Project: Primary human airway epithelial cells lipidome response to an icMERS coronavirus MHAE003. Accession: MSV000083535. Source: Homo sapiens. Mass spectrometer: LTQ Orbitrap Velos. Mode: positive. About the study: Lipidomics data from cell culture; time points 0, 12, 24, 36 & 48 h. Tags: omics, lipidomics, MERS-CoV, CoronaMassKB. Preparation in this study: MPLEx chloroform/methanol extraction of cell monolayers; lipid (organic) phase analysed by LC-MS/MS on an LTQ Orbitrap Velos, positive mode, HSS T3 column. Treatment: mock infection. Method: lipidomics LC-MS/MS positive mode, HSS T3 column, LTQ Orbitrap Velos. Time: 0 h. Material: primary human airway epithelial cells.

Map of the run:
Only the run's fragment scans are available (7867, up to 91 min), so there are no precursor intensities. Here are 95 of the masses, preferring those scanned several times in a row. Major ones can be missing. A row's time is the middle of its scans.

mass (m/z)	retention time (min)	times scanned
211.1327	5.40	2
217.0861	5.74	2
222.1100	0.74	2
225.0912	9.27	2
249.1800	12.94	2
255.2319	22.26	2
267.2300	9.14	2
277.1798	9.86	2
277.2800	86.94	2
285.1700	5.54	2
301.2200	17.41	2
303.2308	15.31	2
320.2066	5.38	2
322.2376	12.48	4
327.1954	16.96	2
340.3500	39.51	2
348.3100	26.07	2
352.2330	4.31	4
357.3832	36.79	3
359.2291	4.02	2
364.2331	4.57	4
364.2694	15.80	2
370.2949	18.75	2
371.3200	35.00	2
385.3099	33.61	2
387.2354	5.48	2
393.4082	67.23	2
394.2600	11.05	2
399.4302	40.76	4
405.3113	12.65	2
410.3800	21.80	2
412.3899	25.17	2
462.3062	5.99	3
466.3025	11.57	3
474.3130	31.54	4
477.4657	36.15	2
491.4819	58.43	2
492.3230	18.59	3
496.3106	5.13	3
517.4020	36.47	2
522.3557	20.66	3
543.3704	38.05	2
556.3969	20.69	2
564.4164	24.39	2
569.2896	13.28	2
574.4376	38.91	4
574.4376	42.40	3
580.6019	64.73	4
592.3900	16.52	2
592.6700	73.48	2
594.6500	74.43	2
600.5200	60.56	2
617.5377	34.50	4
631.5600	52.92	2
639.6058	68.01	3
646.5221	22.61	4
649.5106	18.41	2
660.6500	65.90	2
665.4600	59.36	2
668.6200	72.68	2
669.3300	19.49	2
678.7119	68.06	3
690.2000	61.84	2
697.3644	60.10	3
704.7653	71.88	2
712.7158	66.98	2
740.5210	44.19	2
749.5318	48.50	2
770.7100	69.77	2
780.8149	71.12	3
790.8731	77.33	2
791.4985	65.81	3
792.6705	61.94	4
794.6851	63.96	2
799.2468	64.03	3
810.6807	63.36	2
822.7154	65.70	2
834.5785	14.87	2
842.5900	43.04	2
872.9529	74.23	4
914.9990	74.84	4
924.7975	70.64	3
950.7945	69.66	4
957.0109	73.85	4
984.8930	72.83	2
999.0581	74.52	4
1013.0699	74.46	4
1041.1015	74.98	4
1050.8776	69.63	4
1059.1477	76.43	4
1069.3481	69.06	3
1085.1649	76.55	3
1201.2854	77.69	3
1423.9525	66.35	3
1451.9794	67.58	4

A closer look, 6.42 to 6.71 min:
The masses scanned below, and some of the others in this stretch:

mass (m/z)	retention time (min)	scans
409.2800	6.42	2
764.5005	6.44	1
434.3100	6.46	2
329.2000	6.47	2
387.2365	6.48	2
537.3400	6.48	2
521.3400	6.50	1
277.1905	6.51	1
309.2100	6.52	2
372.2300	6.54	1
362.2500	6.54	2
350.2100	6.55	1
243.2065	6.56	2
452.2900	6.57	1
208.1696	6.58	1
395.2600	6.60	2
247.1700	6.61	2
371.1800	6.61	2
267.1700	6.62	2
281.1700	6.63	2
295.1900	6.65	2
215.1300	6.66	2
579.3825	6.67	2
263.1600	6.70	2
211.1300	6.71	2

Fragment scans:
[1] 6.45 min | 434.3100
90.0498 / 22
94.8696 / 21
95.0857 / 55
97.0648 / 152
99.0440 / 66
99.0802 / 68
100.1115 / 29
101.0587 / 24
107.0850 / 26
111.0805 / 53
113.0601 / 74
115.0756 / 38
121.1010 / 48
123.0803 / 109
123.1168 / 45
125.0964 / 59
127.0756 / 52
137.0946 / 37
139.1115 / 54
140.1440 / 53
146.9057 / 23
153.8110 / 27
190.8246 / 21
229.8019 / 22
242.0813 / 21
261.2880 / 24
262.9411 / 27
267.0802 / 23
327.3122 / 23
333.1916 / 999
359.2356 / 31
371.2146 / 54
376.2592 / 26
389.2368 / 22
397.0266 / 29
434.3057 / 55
Assigned ions: 333.1916 C16H29O7+, 123.0803 C8H11O+, 113.0601 C6H9O2+, 99.0802 C6H11O+, 99.0440 C5H7O2+, 97.0648 C6H9O+. Ion formula probably C22H44NO7+. (p = 0.51)

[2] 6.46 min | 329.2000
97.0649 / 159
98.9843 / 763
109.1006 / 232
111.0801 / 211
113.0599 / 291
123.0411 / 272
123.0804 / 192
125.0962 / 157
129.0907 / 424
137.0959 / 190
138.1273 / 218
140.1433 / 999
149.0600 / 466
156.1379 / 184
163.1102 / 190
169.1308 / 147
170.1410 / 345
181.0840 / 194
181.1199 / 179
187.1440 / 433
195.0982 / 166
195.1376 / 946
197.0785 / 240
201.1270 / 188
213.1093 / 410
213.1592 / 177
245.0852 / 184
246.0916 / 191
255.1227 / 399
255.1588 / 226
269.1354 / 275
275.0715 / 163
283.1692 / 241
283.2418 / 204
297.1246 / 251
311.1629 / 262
Small ions: 140.1433 C9H18N+, 138.1273 C9H16N+, 109.1006 C8H13+.

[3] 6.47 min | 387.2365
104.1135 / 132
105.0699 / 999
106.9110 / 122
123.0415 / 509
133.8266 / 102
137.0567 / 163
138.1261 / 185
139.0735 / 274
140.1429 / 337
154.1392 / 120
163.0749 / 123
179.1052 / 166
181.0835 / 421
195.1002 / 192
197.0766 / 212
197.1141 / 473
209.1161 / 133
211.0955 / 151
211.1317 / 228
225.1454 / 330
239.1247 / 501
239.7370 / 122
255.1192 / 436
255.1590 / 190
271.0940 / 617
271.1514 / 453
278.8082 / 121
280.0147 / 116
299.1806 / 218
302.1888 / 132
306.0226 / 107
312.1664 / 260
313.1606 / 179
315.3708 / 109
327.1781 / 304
Small ions: 140.1429 C9H18N+, 105.0699 C8H9+.

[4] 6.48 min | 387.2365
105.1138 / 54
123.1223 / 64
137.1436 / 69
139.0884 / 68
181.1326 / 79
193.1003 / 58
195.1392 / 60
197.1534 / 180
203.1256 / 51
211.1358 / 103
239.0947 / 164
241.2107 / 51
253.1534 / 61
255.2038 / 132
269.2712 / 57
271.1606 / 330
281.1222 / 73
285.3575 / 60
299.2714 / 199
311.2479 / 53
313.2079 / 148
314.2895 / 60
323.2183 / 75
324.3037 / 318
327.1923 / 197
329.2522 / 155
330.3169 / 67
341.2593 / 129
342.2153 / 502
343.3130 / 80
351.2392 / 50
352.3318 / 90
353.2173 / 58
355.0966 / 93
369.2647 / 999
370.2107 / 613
Mass differences fit NH3 to 370.2107, CH3NO to 342.2153. Small ions: 105.1138 C3H13N4+.

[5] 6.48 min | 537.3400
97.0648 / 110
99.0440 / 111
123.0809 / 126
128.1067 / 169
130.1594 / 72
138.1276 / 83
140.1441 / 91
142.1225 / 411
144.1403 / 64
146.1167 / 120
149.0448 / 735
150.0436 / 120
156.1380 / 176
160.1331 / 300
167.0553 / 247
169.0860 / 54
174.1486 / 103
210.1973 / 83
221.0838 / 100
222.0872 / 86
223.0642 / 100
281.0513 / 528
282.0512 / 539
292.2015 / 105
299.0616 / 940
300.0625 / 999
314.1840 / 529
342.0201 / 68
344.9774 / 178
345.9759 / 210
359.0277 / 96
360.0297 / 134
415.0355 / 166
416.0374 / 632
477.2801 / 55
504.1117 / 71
Small ions: 140.1441 C9H18N+, 138.1276 C9H16N+, 130.1594 C8H20N+.

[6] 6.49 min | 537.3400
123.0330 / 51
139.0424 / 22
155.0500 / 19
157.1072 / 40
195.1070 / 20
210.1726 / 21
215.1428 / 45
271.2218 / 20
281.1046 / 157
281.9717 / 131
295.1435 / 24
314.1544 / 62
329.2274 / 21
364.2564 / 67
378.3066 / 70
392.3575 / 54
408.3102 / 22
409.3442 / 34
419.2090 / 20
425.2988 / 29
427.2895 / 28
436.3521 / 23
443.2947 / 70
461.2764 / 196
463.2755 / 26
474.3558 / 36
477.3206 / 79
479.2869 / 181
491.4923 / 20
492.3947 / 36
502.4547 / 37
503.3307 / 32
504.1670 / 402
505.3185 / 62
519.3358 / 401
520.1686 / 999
Reads as siloxane background ion. This scan alone may not settle the call. (p = 0.93)

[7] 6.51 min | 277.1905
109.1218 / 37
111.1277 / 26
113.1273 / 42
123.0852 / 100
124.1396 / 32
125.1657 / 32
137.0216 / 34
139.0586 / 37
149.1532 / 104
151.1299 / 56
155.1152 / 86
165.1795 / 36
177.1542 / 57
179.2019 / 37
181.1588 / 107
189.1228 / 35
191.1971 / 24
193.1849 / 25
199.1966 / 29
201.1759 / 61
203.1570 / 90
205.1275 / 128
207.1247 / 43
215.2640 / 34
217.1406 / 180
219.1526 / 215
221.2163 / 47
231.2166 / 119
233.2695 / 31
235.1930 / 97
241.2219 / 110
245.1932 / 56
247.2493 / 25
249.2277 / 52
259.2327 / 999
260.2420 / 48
Ion formula probably C16H25N2O2+. This scan alone may not settle the call. Much of the strong signal is not assigned to this ion.

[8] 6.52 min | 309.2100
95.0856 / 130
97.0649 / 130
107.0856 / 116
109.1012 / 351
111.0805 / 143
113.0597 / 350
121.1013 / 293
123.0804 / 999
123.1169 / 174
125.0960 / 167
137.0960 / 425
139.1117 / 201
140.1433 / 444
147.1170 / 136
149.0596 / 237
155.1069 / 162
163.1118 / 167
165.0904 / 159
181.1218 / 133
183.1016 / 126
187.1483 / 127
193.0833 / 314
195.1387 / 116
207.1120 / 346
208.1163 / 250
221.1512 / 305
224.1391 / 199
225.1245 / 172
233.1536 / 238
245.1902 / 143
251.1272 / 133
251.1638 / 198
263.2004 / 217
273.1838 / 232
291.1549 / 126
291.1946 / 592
Small ions: 147.1170 C11H15+, 140.1433 C9H18N+, 123.1169 C9H15+, 121.1013 C9H13+, 109.1012 C8H13+.

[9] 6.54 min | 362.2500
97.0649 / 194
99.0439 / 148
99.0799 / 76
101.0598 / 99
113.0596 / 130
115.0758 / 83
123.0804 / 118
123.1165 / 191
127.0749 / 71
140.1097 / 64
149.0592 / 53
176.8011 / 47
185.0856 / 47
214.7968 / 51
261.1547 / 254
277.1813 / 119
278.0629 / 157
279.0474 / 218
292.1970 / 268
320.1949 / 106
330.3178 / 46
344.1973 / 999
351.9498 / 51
Small ions: 123.1165 C9H15+, 115.0758 C6H11O2+.

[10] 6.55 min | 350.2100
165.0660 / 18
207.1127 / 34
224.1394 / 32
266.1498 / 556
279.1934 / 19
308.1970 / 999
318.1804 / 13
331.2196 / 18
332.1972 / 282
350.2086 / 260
Fragment formulas: 332.1972 C18H26N3O3+, 308.1970 C16H26N3O3+, 266.1498 C13H20N3O3+. Likely formula C18H27N3O4 ([M+H]+, ion C18H28N3O4+). (p = 0.74)

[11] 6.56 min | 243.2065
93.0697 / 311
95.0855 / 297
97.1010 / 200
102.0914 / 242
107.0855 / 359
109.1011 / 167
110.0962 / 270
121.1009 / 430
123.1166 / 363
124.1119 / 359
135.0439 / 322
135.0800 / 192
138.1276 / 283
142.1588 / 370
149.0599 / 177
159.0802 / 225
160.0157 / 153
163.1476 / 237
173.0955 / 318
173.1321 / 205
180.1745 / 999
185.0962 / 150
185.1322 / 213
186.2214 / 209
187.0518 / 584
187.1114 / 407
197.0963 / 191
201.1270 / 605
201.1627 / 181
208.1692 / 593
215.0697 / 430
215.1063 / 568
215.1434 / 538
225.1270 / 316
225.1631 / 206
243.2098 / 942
Mass differences fit H2O + NH3 to 208.1692. Small ions: 142.1588 C9H20N+, 124.1119 C8H14N+, 123.1166 C9H15+, 121.1009 C9H13+, 107.0855 C8H11+.

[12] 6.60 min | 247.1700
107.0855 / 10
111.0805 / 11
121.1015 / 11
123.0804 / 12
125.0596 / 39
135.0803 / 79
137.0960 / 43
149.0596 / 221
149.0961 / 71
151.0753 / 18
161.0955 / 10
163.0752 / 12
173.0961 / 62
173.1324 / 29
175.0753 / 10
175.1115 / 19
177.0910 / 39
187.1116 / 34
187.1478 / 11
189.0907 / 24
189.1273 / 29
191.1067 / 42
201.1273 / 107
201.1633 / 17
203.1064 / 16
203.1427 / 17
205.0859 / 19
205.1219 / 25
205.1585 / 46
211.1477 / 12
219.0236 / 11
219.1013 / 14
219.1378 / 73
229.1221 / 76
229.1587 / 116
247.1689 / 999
Mass differences fit H2O to 229.1587, C2H6O to 201.1273, C4H8 to 191.1067. Assigned product ions: 229.1587 C16H21O+, 149.0596 C9H9O2+. Likely formula C16H22O2 ([M+H]+, ion C16H23O2+). (p = 0.76)

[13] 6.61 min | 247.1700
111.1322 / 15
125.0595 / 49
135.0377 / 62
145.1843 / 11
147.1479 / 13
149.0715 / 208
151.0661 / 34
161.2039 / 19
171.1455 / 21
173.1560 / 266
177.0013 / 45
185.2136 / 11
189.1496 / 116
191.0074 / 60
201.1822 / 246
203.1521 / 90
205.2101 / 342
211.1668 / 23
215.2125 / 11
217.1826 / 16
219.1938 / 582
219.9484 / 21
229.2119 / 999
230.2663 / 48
Ion formula probably C16H23O2+. This scan alone may not settle the call. Much of the strong signal is not assigned to this ion.

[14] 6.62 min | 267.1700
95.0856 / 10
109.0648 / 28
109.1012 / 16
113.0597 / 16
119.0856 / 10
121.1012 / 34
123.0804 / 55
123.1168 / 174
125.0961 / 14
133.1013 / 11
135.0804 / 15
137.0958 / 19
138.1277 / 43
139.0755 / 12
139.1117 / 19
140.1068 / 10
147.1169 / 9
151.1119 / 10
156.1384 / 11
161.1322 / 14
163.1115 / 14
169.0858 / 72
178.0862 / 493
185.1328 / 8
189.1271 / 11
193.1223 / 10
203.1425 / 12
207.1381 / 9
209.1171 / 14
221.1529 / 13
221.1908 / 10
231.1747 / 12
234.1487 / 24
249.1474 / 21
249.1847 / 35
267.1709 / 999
Assigned product ions: 178.0862 C10H12NO2+, 169.0858 C9H13O3+, 138.1277 C9H16N+, 123.1168 C9H15+, 123.0804 C8H11O+, 121.1012 C9H13+. Likely formula C14H22N2O3 ([M+H]+, ion C14H23N2O3+). (p = 0.79).
Candidates for C14H22N2O3 [M+H]+, with the chance of each:
- CC1(C)CC(NC(=O)c2ccco2)CC(C)(C)N1O, p=0.22
- CC1(C)CC(N2CC(=O)C=CC2=O)CC(C)(C)N1O, p=0.07
- not listed, p=0.71

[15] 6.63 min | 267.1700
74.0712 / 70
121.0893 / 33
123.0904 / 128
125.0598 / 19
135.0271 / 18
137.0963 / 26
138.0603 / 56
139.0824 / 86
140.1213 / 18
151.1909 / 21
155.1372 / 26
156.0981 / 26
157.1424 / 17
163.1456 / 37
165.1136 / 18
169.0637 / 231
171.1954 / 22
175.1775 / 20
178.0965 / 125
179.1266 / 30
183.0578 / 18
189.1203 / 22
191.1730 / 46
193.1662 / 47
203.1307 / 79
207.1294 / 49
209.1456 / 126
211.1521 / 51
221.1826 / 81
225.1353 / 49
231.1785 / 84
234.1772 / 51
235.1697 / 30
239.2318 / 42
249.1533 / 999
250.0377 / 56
Ion formula probably C14H23N2O3+. Much of the strong signal is not assigned to this ion.

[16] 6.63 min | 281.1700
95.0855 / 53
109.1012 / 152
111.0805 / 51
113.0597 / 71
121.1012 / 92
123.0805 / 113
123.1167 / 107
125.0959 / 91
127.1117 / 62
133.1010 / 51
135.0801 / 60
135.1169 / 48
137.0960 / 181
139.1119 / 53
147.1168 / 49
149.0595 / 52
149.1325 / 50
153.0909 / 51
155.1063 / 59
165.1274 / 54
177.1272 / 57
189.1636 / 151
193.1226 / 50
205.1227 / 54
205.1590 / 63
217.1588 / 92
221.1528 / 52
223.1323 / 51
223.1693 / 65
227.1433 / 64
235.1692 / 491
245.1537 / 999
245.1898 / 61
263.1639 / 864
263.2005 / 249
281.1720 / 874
Small ions: 133.1010 C10H13+, 123.1167 C9H15+, 121.1012 C9H13+, 109.1012 C8H13+, 95.0855 C7H11+.

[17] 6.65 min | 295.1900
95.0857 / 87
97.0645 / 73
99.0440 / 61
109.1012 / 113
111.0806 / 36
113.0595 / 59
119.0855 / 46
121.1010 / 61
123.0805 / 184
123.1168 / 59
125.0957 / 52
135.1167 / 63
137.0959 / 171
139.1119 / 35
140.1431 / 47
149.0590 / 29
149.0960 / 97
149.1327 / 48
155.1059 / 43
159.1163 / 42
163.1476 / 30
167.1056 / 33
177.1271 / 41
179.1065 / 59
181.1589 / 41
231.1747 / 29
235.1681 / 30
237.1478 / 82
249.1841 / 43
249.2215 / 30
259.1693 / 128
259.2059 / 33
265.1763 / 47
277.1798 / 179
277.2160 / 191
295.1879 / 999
Mass differences fit H2O to 277.1798, 2 H2O to 259.1693, CH2O2 to 249.1841, C6H10O4 to 149.1327. Peaks explained: 277.1798 C17H25O3+, 137.0959 C9H13O+, 123.0805 C8H11O+. Composition C17H27O4+; not identified further. (p = 0.98)

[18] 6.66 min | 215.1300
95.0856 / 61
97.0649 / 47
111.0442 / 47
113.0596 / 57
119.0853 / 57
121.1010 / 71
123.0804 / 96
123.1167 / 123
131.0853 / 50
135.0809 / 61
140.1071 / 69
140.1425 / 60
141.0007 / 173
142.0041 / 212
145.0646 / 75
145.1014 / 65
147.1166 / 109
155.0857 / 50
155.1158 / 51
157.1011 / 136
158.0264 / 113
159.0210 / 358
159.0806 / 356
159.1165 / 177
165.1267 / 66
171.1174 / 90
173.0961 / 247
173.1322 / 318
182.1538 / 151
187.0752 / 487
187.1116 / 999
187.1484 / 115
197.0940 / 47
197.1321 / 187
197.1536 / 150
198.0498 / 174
Small ions: 173.1322 C13H17+, 159.1165 C12H15+, 157.1011 C12H13+, 147.1166 C11H15+, 123.1167 C9H15+.

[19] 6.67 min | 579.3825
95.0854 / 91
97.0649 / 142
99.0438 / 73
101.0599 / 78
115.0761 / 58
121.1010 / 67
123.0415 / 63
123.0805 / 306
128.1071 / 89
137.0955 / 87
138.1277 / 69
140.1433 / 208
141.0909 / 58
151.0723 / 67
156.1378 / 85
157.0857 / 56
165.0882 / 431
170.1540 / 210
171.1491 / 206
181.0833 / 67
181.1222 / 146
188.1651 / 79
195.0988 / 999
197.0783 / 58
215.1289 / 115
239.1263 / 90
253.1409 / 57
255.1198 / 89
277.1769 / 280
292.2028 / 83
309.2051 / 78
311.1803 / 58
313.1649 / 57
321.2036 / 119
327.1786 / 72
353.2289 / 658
Small ions: 140.1433 C9H18N+, 138.1277 C9H16N+, 121.1010 C9H13+, 115.0761 C6H11O2+, 95.0854 C7H11+.

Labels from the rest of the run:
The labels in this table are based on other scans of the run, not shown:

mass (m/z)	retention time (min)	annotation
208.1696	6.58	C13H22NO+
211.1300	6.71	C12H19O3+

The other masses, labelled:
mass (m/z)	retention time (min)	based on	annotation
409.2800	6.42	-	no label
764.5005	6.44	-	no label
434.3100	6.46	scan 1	tentatively C22H44NO7+
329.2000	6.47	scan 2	no label
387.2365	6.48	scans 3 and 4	no label
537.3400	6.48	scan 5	no label
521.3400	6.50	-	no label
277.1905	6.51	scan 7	tentatively C16H25N2O2+ (the spectrum may be mixed)
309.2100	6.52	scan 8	no label
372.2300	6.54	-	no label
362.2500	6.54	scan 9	no label
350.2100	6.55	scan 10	probably C18H27N3O4 [M+H]+
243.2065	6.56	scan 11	no label
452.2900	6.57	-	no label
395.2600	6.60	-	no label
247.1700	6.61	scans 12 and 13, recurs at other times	probably C16H22O2 [M+H]+ (perhaps background, or a peak's tail)
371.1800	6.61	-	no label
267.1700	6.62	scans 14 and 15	probably C14H22N2O3 [M+H]+
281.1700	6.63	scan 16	no label
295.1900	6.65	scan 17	C17H27O4+
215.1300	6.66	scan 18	no label
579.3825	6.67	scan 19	no label
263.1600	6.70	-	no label